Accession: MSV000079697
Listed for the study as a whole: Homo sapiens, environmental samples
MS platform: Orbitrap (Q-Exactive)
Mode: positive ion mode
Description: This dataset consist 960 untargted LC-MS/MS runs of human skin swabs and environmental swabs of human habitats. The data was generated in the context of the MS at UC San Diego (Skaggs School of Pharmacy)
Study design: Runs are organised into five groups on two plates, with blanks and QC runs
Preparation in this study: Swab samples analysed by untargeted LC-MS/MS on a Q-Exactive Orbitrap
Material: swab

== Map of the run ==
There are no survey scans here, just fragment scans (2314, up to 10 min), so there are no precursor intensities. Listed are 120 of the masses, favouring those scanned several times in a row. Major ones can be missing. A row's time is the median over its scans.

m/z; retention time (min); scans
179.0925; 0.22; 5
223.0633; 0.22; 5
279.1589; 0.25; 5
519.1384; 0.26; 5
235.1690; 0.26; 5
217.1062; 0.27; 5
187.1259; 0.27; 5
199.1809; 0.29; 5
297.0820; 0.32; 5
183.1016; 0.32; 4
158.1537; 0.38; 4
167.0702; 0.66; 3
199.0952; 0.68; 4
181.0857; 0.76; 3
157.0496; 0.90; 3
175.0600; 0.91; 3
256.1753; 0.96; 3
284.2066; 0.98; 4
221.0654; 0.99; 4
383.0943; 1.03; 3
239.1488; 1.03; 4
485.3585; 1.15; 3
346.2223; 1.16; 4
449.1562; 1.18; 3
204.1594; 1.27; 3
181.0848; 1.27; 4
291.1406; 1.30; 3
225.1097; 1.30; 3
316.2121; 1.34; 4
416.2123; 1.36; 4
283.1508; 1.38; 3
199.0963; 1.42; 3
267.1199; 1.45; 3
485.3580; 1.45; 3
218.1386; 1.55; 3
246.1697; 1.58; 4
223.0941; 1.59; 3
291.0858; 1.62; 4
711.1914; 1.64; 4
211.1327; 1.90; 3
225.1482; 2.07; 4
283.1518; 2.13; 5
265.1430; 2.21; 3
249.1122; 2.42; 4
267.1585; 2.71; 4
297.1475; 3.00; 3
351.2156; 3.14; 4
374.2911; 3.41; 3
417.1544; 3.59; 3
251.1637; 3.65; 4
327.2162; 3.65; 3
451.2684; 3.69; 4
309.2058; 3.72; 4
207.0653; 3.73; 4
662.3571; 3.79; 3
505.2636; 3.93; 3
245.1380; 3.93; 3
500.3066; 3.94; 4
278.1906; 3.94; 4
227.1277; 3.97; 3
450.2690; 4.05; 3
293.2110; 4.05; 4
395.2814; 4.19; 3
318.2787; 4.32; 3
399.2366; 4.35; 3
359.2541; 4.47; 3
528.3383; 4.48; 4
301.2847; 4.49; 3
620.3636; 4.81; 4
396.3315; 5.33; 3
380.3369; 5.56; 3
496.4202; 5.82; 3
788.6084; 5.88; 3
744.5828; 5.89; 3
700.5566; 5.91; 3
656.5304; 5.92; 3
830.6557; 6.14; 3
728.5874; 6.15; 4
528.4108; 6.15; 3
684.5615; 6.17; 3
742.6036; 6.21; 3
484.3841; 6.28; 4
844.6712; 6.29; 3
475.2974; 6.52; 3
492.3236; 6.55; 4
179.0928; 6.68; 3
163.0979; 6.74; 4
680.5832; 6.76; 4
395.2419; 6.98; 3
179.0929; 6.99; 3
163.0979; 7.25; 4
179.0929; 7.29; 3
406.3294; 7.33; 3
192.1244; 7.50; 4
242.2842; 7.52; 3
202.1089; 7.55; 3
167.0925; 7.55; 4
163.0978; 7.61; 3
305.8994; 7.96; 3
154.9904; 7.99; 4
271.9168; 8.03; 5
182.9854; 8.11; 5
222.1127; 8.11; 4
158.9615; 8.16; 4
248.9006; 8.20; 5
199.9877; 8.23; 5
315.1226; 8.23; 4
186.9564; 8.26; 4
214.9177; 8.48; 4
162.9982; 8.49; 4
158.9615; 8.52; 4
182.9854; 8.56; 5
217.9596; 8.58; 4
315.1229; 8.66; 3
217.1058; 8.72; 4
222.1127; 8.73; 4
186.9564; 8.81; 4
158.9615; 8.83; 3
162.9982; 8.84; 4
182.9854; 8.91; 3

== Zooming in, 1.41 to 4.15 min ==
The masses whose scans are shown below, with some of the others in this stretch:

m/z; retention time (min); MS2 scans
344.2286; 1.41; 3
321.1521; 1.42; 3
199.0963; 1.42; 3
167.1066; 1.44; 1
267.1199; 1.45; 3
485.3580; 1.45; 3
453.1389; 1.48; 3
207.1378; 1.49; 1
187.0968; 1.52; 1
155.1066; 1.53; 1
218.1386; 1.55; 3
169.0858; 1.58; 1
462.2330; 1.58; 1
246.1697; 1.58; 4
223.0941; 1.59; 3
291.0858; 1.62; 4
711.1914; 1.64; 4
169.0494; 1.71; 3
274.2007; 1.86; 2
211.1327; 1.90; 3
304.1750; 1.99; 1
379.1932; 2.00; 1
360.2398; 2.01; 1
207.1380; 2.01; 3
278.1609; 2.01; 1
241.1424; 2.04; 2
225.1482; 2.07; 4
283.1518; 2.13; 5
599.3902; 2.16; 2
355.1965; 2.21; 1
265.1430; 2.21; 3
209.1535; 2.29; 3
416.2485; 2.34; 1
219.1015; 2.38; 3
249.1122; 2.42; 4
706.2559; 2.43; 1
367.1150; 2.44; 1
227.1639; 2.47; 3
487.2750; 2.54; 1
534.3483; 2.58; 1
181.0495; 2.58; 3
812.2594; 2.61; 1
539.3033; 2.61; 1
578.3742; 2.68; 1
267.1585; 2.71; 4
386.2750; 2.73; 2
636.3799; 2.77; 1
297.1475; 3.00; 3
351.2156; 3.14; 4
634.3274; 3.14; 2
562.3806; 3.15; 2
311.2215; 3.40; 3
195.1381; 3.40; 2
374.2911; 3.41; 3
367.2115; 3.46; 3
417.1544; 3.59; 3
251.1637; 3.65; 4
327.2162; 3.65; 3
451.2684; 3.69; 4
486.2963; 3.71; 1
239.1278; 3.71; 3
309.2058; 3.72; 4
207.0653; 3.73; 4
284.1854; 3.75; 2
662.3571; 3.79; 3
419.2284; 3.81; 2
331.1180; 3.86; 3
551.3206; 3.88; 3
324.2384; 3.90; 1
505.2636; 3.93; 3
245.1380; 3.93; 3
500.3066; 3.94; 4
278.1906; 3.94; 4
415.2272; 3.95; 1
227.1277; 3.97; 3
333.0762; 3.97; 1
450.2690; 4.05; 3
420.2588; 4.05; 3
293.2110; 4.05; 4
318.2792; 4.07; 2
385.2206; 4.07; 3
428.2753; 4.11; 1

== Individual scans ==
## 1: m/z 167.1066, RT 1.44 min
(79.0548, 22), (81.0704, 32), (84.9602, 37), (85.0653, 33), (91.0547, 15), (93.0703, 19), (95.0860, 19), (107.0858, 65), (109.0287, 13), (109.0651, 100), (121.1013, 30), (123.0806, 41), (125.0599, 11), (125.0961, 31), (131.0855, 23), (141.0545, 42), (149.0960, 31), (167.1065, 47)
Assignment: Composition C10H15O2+; not identified further.
Fragment ions: 167.1065 C10H15O2+ (precursor); 149.0960 C10H13O+ (loss of H2O); 131.0855 C10H11+ (loss of 2 H2O); 125.0961 C8H13O+ (loss of C2H2O); 125.0599 C7H9O2+ (loss of C3H6); 123.0806 C8H11O+ (loss of C2H4O); 121.1013 C9H13+ (loss of CH2O2); 109.0651 C7H9O+ (loss of C3H6O); 109.0287 C6H5O2+ (loss of C4H10); 107.0858 C8H11+ (loss of C2H4O2); 95.0860 C7H11+ (loss of C3H4O2); 93.0703 C7H9+ (loss of C3H6O2); 91.0547 C7H7+ (loss of C3H8O2); 85.0653 C5H9O+ (loss of C5H6O); 81.0704 C6H9+ (loss of C4H6O2); 79.0548 C6H7+ (loss of C4H8O2)

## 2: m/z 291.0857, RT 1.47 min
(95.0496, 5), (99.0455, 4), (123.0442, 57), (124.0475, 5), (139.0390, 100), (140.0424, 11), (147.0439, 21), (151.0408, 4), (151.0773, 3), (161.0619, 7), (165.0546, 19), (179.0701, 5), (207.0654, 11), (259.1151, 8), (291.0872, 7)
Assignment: Level 2: epicatechin | C15H14O6 | [M+H]+ | c1(O)cc(O)cc2c1CC(O)C(c1ccc(O)c(O)c1)O2 Ambiguous: 3`,4,4`,5,7-Pentahydroxyflavan (Oc1cc(O)c2c(c1)OC(c1ccc(O)c(O)c1)CC2O) fits too. Belongs to Phenylpropanoids and polyketides / Flavonoids.
Fragment ions: 291.0872 C15H15O6+ (precursor); 207.0654 C11H11O4+ (loss of C4H4O2); 179.0701 C10H11O3+; 165.0546 C9H9O3+; 147.0439 C9H7O2+; 139.0390 C7H7O3+; 123.0442 C7H7O2+; 95.0496 C6H7O+

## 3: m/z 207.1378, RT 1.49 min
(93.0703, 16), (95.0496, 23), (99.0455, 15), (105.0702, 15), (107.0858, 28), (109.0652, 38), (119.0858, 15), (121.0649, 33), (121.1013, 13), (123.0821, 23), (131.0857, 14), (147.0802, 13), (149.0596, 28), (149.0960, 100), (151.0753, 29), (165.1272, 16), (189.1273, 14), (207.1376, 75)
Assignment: Composition C13H19O2+; not identified further.
Fragment ions: 207.1376 C13H19O2+ (precursor); 189.1273 C13H17O+ (loss of H2O); 165.1272 C11H17O+ (loss of C2H2O); 151.0753 C9H11O2+ (loss of C4H8); 149.0960 C10H13O+ (loss of C3H6O); 149.0596 C9H9O2+ (loss of C4H10); 147.0802 C10H11O+ (loss of C3H8O); 131.0857 C10H11+ (loss of C3H8O2); 121.1013 C9H13+ (loss of C4H6O2); 121.0649 C8H9O+ (loss of C5H10O); 119.0858 C9H11+ (loss of C4H8O2); 109.0652 C7H9O+ (loss of C6H10O); 107.0858 C8H11+; 105.0702 C8H9+; 95.0496 C6H7O+; 93.0703 C7H9+

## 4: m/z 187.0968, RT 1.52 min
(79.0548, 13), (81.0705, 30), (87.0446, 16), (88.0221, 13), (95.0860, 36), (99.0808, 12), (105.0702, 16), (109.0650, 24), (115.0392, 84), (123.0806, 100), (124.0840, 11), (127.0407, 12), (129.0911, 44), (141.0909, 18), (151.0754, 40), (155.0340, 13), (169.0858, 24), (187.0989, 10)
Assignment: Composition C9H15O4+; not identified further.
Fragment ions: 169.0858 C9H13O3+ (loss of H2O); 151.0754 C9H11O2+ (loss of 2 H2O); 141.0909 C8H13O2+ (loss of CH2O2); 129.0911 C7H13O2+ (loss of C2H2O2); 123.0806 C8H11O+ (loss of CH2O2 + H2O); 115.0392 C5H7O3+ (loss of C4H8O); 109.0650 C7H9O+ (loss of C2H6O3); 105.0702 C8H9+; 99.0808 C6H11O+ (loss of C3H4O3); 95.0860 C7H11+ (loss of C2H4O4); 87.0446 C4H7O2+; 81.0705 C6H9+; 79.0548 C6H7+

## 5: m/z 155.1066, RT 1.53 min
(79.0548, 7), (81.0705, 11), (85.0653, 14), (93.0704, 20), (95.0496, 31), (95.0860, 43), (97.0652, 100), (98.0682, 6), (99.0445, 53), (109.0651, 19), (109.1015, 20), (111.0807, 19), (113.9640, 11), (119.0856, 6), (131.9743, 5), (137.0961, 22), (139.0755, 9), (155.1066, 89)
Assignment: Composition C9H15O2+; not identified further.
Fragment ions: 155.1066 C9H15O2+ (precursor); 139.0755 C8H11O2+ (loss of CH4); 137.0961 C9H13O+ (loss of H2O); 119.0856 C9H11+ (loss of 2 H2O); 111.0807 C7H11O+ (loss of C2H4O); 109.1015 C8H13+ (loss of CH2O2); 109.0651 C7H9O+ (loss of C2H6O); 99.0445 C5H7O2+ (loss of C4H8); 97.0652 C6H9O+ (loss of C3H6O); 95.0860 C7H11+ (loss of C2H4O2); 95.0496 C6H7O+ (loss of C3H8O); 93.0704 C7H9+ (loss of C2H6O2); 85.0653 C5H9O+ (loss of C4H6O); 81.0705 C6H9+ (loss of C3H6O2); 79.0548 C6H7+ (loss of C3H8O2)

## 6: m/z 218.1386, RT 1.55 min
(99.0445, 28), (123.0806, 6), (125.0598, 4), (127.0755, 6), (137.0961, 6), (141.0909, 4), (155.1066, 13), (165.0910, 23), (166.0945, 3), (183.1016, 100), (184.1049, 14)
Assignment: C10H20NO4+; most likely C10H16O4 as [M+NH4]+. No structure assigned.
Candidates for C10H16O4 [M+NH4]+, with the chance of each: 6,9-dioxo-decanoic acid, CC(=O)CCC(=O)CCCCC(=O)O (18%); none of these (82%)
Fragment ions: 183.1016 C10H15O3+ (loss of H2O + NH3); 165.0910 C10H13O2+ (loss of 2 H2O + NH3); 155.1066 C9H15O2+ (loss of CH5NO2); 141.0909 C8H13O2+ (loss of C2H7NO2); 137.0961 C9H13O+; 127.0755 C7H11O2+ (loss of C3H9NO2); 123.0806 C8H11O+; 99.0445 C5H7O2+

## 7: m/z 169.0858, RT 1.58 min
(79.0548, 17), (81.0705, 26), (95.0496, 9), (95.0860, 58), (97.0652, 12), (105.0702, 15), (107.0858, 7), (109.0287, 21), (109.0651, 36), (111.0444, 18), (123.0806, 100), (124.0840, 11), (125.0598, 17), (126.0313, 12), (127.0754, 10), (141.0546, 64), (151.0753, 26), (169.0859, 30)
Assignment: Composition C9H13O3+; not identified further.
Fragment ions: 169.0859 C9H13O3+ (precursor); 151.0753 C9H11O2+ (loss of H2O); 141.0546 C7H9O3+ (loss of C2H4); 127.0754 C7H11O2+ (loss of C2H2O); 126.0313 C6H6O3+•; 125.0598 C7H9O2+ (loss of C2H4O); 123.0806 C8H11O+ (loss of CH2O2); 111.0444 C6H7O2+ (loss of C3H6O); 109.0651 C7H9O+ (loss of C2H4O2); 109.0287 C6H5O2+ (loss of C3H8O); 107.0858 C8H11+ (loss of CH2O3); 105.0702 C8H9+ (loss of CH2O2 + H2O); 97.0652 C6H9O+ (loss of C3H4O2); 95.0860 C7H11+ (loss of C2H2O3); 95.0496 C6H7O+ (loss of C3H6O2); 81.0705 C6H9+ (loss of C3H4O3); 79.0548 C6H7+ (loss of C3H6O3)

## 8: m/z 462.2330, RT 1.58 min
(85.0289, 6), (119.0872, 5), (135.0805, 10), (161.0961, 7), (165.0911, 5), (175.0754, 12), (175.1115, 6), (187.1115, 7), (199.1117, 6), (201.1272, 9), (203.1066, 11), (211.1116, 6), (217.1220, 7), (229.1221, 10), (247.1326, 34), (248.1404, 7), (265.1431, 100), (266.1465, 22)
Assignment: C21H36NO10+; most likely C21H32O10 as [M+NH4]+. No structure assigned. Likely class: Prenol lipids.
Candidates for C21H32O10 [M+NH4]+, with the chance of each: dihydrophaseic acid 4-O-glucoside, CC(C=CC1(O)C2(C)COC1(C)CC(OC1OC(CO)C(O)C(O)C1O)C2)=CC(=O)O (28%); CC1C2(OC3OC(CO)C(O)C(O)C3O)CC34CC(=O)OC3(CC(O)C4C)C1(C)CO2 (5%); none of these (67%)
Fragment ions: 265.1431 C15H21O4+; 247.1326 C15H19O3+; 229.1221 C15H17O2+; 217.1220 C14H17O2+; 211.1116 C15H15O+; 203.1066 C13H15O2+; 201.1272 C14H17O+; 199.1117 C14H15O+; 187.1115 C13H15O+; 175.1115 C12H15O+; 175.0754 C11H11O2+; 165.0911 C10H13O2+; 161.0961 C11H13O+; 135.0805 C9H11O+; 85.0289 C4H5O2+

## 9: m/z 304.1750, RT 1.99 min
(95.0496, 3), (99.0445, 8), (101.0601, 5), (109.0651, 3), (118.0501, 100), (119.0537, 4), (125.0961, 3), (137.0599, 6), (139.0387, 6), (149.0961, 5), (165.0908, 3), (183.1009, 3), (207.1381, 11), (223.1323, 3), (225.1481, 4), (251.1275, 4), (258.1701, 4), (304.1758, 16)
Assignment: Best ion formula, uncertain: C14H26NO6+.
Fragment ions: 304.1758 C14H26NO6+ (precursor); 258.1701 C13H24NO4+ (loss of CH2O2); 251.1275 C14H19O4+ (loss of 2 H2O + NH3); 207.1381 C13H19O2+; 149.0961 C10H13O+; 139.0387 C7H7O3+; 137.0599 C8H9O2+; 118.0501 C4H8NO3+; 101.0601 C5H9O2+; 99.0445 C5H7O2+

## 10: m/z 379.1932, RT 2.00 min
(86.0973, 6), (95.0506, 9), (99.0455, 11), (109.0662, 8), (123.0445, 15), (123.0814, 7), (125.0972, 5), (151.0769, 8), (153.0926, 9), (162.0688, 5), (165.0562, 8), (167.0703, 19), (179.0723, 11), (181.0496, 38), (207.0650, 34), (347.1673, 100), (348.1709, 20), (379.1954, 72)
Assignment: C15H32NaO9+; most likely C15H32O9 as [M+Na]+. No structure assigned. Another ion of the same compound would help confirm this.
Fragment ions: 379.1954 C15H32NaO9+ (precursor); 347.1673 C14H28NaO8+ (loss of CH4O); 181.0496 C9H9O4+; 167.0703 C9H11O3+; 125.0972 C8H13O+; 123.0814 C8H11O+; 123.0445 C7H7O2+

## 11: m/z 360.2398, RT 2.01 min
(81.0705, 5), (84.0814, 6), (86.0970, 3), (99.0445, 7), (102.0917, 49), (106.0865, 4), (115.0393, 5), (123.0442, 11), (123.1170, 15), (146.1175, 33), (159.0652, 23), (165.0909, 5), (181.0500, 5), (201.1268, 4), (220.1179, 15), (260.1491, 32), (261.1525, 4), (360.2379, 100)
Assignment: Fragments with one fitting formula: 146.1175 C7H16NO2+, 123.1170 C9H15+, 123.0442 C7H7O2+, 115.0393 C5H7O3+, 106.0865 C4H12NO2+, 102.0917 C5H12NO+, 99.0445 C5H7O2+, 86.0970 C5H12N+, 84.0814 C5H10N+, 81.0705 C6H9+.

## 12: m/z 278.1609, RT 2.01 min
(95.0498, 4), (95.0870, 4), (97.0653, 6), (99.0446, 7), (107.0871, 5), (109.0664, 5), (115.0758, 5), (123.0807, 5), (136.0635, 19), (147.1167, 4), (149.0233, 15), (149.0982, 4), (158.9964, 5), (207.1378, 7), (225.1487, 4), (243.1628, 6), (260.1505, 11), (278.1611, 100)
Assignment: Best ion formula, uncertain: C12H24NO6+. Another ion of the same compound would help confirm this.

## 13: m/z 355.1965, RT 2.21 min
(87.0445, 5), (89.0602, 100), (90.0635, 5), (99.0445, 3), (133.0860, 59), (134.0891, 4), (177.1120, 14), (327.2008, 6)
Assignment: Composition C15H31O9+; not identified further. Another ion of the same compound would help confirm this.
Fragment ions: 327.2008 C14H31O8+ (loss of CO); 177.1120 C8H17O4+; 89.0602 C4H9O2+; 87.0445 C4H7O2+

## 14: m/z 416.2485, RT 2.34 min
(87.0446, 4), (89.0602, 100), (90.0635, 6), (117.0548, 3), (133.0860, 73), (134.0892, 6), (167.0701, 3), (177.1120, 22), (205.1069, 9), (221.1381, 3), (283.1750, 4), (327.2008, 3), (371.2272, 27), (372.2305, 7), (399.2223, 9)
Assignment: C17H38NO10+; most likely C17H34O10 as [M+NH4]+. No structure assigned.
Candidates for C17H34O10 [M+NH4]+, with the chance of each: O=COCCOCCOCCOCCOCCOCCOCCOCCO (in silico) (20%); none of these (80%)
Fragment ions: 399.2223 C17H35O10+ (loss of NH3); 371.2272 C16H35O9+ (loss of CH3NO); 205.1069 C9H17O5+; 177.1120 C8H17O4+; 89.0602 C4H9O2+; 87.0446 C4H7O2+

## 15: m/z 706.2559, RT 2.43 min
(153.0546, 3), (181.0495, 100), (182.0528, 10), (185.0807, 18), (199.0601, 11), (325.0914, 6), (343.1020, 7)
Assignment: C30H44NO18+; most likely C30H40O18 as [M+NH4]+. No structure assigned. Likely class: Tannins.
Fragment ions: 343.1020 C15H19O9+; 325.0914 C15H17O8+; 199.0601 C9H11O5+; 185.0807 C9H13O4+; 181.0495 C9H9O4+

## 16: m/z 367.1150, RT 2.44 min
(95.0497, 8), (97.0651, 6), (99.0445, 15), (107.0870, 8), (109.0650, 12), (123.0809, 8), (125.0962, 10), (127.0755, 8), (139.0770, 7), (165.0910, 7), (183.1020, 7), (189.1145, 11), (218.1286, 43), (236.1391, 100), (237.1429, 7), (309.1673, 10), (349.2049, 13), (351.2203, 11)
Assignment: Best ion formula, uncertain: C19H20NaO6+. A better scan would help confirm this.

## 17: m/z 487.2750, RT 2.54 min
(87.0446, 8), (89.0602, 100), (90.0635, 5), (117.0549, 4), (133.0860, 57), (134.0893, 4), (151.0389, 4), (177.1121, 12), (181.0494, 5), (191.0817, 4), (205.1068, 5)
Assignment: Composition C21H43O12+; not identified further. Likely class: Carboxylic acids and derivatives.
Fragment ions: 205.1068 C9H17O5+; 181.0494 C9H9O4+; 177.1121 C8H17O4+; 151.0389 C8H7O3+; 89.0602 C4H9O2+; 87.0446 C4H7O2+

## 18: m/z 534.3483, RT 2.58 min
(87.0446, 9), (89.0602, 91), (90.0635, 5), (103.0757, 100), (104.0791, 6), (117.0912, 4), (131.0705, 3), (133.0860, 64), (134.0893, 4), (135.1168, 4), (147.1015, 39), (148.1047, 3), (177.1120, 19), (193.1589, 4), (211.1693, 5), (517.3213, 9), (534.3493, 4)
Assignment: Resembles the [M+NH4]+ spectrum of dodecaethylene glycol (OCCOCCOCCOCCOCCOCCOCCOCCOCCOCCOCCOCCO, m/z 564.3590); the precursor differs by -CH2O. (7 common, 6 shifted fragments) That gives C23H48O12 ([M+NH4]+). Treat the relationship as a lead only.
Fragment ions: 534.3493 C23H52NO12+ (precursor); 517.3213 C23H49O12+ (loss of NH3); 177.1120 C8H17O4+; 147.1015 C7H15O3+; 131.0705 C6H11O3+; 117.0912 C6H13O2+; 103.0757 C5H11O2+; 89.0602 C4H9O2+; 87.0446 C4H7O2+

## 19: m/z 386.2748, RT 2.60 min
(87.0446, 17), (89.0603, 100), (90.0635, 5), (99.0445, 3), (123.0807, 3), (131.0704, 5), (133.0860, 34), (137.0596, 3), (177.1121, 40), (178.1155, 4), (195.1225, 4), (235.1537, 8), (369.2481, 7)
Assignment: C17H40NO8+; most likely C17H36O8 as [M+NH4]+. No structure assigned. Likely class: Organooxygen compounds.
Candidates for C17H36O8 [M+NH4]+, with the chance of each: CC(O)COC(C)COC(C)COCCOCCOCCOCCO (in silico) (7%); CC(CO)OCC(C)OCC(C)OCCOCCOCCOCCO (in silico) (6%); none of these (87%)
Fragment ions: 369.2481 C17H37O8+ (loss of NH3); 177.1121 C8H17O4+; 131.0704 C6H11O3+; 89.0603 C4H9O2+; 87.0446 C4H7O2+

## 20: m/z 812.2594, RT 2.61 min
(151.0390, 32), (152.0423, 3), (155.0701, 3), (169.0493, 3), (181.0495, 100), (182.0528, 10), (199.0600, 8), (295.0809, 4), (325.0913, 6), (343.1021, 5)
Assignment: C36H46NO20+; most likely C36H42O20 as [M+NH4]+. No structure assigned. Likely class: Tannins.
Candidates for C36H42O20 [M+NH4]+, with the chance of each: COc1cc(OC2OC(COC(=O)c3ccc(OC4OC(COC(=O)c5cc(OC)c(O)c(OC)c5)C(O)C(O)C4O)c(OC)c3)C(O)C(O)C2O)ccc1O (16%); COc1cc(O)ccc1OC1OC(COC(=O)c2ccc(OC3OC(COC(=O)c4cc(OC)c(O)c(OC)c4)C(O)C(O)C3O)c(OC)c2)C(O)C(O)C1O (6%); COc1cc(C(=O)OCC2OC(Oc3ccc(OC4OC(COC(=O)c5cc(OC)c(O)c(OC)c5)C(O)C(O)C4O)cc3OC)C(O)C(O)C2O)ccc1O (5%); none of these (73%)
Fragment ions: 343.1021 C15H19O9+; 325.0913 C15H17O8+; 295.0809 C14H15O7+; 199.0600 C9H11O5+; 181.0495 C9H9O4+; 151.0390 C8H7O3+

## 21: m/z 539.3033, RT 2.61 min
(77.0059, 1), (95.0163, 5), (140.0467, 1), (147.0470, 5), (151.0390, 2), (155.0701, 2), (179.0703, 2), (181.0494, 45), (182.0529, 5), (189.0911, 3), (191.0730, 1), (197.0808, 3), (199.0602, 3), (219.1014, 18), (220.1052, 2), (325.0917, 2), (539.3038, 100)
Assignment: Appears at about the same time as scan 18, and together they fit one molecule, C23H48O12, as [M+NH4]+ there and [M+Na]+ here. [M+Na]+ of C23H48O12; best candidate, uncertain: COCCOCCOCCOCCOCCOCCOCCOCCOCCOCCOCCO. Likely class: Organooxygen compounds. Another ion of the same compound would help confirm this.
Fragment ions: 539.3038 C23H48NaO12+ (precursor); 219.1014 C13H15O3+; 199.0602 C9H11O5+; 197.0808 C10H13O4+; 189.0911 C12H13O2+; 181.0494 C9H9O4+; 155.0701 C8H11O3+; 151.0390 C8H7O3+

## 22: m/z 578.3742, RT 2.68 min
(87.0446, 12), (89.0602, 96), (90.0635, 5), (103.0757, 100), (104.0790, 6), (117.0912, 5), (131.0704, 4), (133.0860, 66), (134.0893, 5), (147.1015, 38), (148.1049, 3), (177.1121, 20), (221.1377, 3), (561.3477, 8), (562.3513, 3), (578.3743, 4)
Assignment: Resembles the [M+NH4]+ spectrum of HO-PEG13-OH (OCCOCCOCCOCCOCCOCCOCCOCCOCCOCCOCCOCCOCCO, m/z 608.3852); the precursor differs by -CH2O. 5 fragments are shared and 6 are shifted. Formula C25H52O13, [M+NH4]+. Treat the relationship as a lead only.
Fragment ions: 578.3743 C25H56NO13+ (precursor); 221.1377 C10H21O5+; 177.1121 C8H17O4+; 147.1015 C7H15O3+; 117.0912 C6H13O2+; 103.0757 C5H11O2+; 89.0602 C4H9O2+; 87.0446 C4H7O2+

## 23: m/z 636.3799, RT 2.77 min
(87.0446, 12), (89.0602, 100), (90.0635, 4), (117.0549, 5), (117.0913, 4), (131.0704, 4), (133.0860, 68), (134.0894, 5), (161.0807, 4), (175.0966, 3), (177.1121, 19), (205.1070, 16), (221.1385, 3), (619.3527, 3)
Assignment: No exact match. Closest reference: HO-PEG13-OH, OCCOCCOCCOCCOCCOCCOCCOCCOCCOCCOCCOCCOCCO ([M+NH4]+ 608.3852), shifted by +27.9949 (+CO). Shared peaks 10, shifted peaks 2. Ion C27H58NO15+, neutral C27H54O15. The formula is firmer than the structure.
Fragment ions: 221.1385 C10H21O5+; 205.1070 C9H17O5+; 177.1121 C8H17O4+; 161.0807 C7H13O4+; 117.0913 C6H13O2+; 117.0549 C5H9O3+; 89.0602 C4H9O2+; 87.0446 C4H7O2+

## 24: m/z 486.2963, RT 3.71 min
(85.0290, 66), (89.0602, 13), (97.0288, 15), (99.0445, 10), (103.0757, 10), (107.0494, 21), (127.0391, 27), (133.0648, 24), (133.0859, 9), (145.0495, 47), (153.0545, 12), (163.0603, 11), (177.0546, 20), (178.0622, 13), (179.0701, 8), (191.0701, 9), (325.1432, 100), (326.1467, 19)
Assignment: Candidate ion formulas, none certain: C27H40N3O5+ 0.37. Fragments with one fitting formula: 127.0391 C6H7O3+, 107.0494 C7H7O+, 103.0757 C5H11O2+, 99.0445 C5H7O2+, 97.0288 C5H5O2+, 89.0602 C4H9O2+, 85.0290 C4H5O2+.

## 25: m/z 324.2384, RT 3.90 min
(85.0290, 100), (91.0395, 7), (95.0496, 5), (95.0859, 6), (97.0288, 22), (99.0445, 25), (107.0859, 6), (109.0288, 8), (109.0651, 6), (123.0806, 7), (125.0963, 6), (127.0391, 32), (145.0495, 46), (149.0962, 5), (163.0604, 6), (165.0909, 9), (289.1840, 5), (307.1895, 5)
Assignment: Fragments with one fitting formula: 123.0806 C8H11O+, 109.0651 C7H9O+, 109.0288 C6H5O2+, 107.0859 C8H11+, 99.0445 C5H7O2+, 97.0288 C5H5O2+, 95.0859 C7H11+, 95.0496 C6H7O+, 91.0395 C3H7O3+, 85.0290 C4H5O2+.

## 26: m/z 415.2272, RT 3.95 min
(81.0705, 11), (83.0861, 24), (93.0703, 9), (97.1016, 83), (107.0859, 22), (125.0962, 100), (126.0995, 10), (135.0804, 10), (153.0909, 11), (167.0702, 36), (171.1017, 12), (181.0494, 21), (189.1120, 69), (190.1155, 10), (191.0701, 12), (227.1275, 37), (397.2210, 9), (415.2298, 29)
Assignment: Fragments with one fitting formula: 171.1017 C9H15O3+, 135.0804 C9H11O+, 125.0962 C8H13O+, 107.0859 C8H11+, 97.1016 C7H13+, 93.0703 C7H9+, 83.0861 C6H11+, 81.0705 C6H9+.

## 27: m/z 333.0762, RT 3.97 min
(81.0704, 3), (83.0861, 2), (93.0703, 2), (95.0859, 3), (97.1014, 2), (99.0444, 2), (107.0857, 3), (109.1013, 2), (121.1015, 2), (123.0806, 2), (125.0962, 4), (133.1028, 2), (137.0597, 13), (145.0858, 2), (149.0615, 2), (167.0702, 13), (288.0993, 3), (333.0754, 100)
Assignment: Best ion formula, uncertain: C20H13O5+. This spectrum alone may not be enough to confirm it.

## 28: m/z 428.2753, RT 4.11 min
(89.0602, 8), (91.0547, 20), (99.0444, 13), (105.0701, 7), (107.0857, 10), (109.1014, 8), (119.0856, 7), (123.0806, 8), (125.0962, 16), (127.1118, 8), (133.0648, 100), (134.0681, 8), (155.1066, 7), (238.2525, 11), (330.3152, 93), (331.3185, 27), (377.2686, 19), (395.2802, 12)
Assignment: Fragments with one fitting formula: 155.1066 C9H15O2+, 127.1118 C8H15O+, 125.0962 C8H13O+, 123.0806 C8H11O+, 119.0856 C9H11+, 109.1014 C8H13+, 107.0857 C8H11+, 105.0701 C8H9+, 99.0444 C5H7O2+, 91.0547 C7H7+, 89.0602 C4H9O2+.

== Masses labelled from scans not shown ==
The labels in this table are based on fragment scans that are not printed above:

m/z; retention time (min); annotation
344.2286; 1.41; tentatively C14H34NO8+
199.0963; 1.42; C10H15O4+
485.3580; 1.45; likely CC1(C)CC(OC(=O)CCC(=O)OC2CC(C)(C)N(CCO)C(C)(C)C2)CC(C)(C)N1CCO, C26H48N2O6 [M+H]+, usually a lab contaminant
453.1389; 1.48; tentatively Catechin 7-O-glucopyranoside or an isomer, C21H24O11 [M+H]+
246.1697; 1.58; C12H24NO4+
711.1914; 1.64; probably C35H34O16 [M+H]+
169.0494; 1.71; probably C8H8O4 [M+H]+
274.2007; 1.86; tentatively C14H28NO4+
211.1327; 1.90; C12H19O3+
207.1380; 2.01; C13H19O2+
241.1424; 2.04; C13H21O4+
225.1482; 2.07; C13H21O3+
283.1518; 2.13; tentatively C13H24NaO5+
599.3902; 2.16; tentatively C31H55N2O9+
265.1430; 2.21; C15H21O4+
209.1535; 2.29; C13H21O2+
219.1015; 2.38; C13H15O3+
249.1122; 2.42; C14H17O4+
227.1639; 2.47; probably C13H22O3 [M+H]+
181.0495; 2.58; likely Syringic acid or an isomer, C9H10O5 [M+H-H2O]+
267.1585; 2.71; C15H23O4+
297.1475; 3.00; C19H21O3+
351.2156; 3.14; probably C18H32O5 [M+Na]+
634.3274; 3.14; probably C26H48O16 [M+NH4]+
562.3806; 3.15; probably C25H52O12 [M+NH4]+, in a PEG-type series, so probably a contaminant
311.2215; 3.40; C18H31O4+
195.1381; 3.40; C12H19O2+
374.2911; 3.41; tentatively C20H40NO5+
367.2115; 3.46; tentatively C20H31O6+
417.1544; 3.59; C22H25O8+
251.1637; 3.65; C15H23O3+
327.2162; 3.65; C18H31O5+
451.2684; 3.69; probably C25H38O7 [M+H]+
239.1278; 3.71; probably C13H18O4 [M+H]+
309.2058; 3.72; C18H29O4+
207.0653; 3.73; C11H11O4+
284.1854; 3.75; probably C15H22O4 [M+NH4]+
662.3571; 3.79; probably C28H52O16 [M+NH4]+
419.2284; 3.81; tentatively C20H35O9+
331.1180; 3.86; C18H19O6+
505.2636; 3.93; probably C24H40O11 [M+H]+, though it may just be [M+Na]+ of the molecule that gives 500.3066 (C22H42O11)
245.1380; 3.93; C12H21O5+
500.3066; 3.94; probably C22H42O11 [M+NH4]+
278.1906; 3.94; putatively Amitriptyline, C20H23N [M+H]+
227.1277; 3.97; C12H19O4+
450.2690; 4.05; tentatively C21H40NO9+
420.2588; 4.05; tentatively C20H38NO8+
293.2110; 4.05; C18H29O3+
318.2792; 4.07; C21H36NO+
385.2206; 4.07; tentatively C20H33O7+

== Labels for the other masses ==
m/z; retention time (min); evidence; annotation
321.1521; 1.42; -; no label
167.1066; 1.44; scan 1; C10H15O2+
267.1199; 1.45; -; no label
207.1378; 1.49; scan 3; C13H19O2+
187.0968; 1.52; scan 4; C9H15O4+
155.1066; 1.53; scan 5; C9H15O2+
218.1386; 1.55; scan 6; probably C10H16O4 [M+NH4]+
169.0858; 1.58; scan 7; C9H13O3+
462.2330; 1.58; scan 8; probably C21H32O10 [M+NH4]+
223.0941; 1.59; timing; probably [M+Na]+ of the molecule that gives 218.1386 (C10H16O4)
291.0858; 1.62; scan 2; putatively epicatechin or an isomer, C15H14O6 [M+H]+
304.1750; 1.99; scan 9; tentatively C14H26NO6+
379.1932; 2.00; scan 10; probably C15H32O9 [M+Na]+
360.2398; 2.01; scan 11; no label
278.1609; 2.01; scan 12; tentatively C12H24NO6+
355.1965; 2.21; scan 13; probably C15H31O9+
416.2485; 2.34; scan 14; probably C17H34O10 [M+NH4]+, in a PEG-type series, so probably a contaminant
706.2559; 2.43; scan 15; probably C30H40O18 [M+NH4]+
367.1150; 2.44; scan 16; tentatively C19H20NaO6+
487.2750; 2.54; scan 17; C21H43O12+, in a PEG-type series, so probably a contaminant
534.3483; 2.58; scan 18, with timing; probably [M+NH4]+ of the molecule that gives 539.3033 (tentatively COCCOCCOCCOCCOCCOCCOCCOCCOCCOCCOCCO), usually a lab contaminant
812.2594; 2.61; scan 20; probably C36H42O20 [M+NH4]+
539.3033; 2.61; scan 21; tentatively COCCOCCOCCOCCOCCOCCOCCOCCOCCOCCOCCO, C23H48O12 [M+Na]+, usually a lab contaminant
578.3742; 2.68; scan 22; probably C25H52O13 [M+NH4]+, in a PEG-type series, so probably a contaminant
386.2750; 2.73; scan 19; probably C17H36O8 [M+NH4]+, in a PEG-type series, so probably a contaminant
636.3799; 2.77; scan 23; probably C27H54O15 [M+NH4]+, in a PEG-type series, so probably a contaminant
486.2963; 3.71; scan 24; no label
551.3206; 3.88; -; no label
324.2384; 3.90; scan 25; no label
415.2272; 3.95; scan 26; no label
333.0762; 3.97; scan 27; tentatively C20H13O5+
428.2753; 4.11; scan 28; no label

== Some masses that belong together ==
- At 1.55 min, 2 masses probably come from one molecule, C10H16O4: 218.1386 [M+NH4]+ and 223.0941 [M+Na]+.
- At 2.61 min, 2 masses probably come from one molecule, tentatively COCCOCCOCCOCCOCCOCCOCCOCCOCCOCCOCCO (C23H48O12), usually a lab contaminant: 539.3033 [M+Na]+ and 534.3483 [M+NH4]+.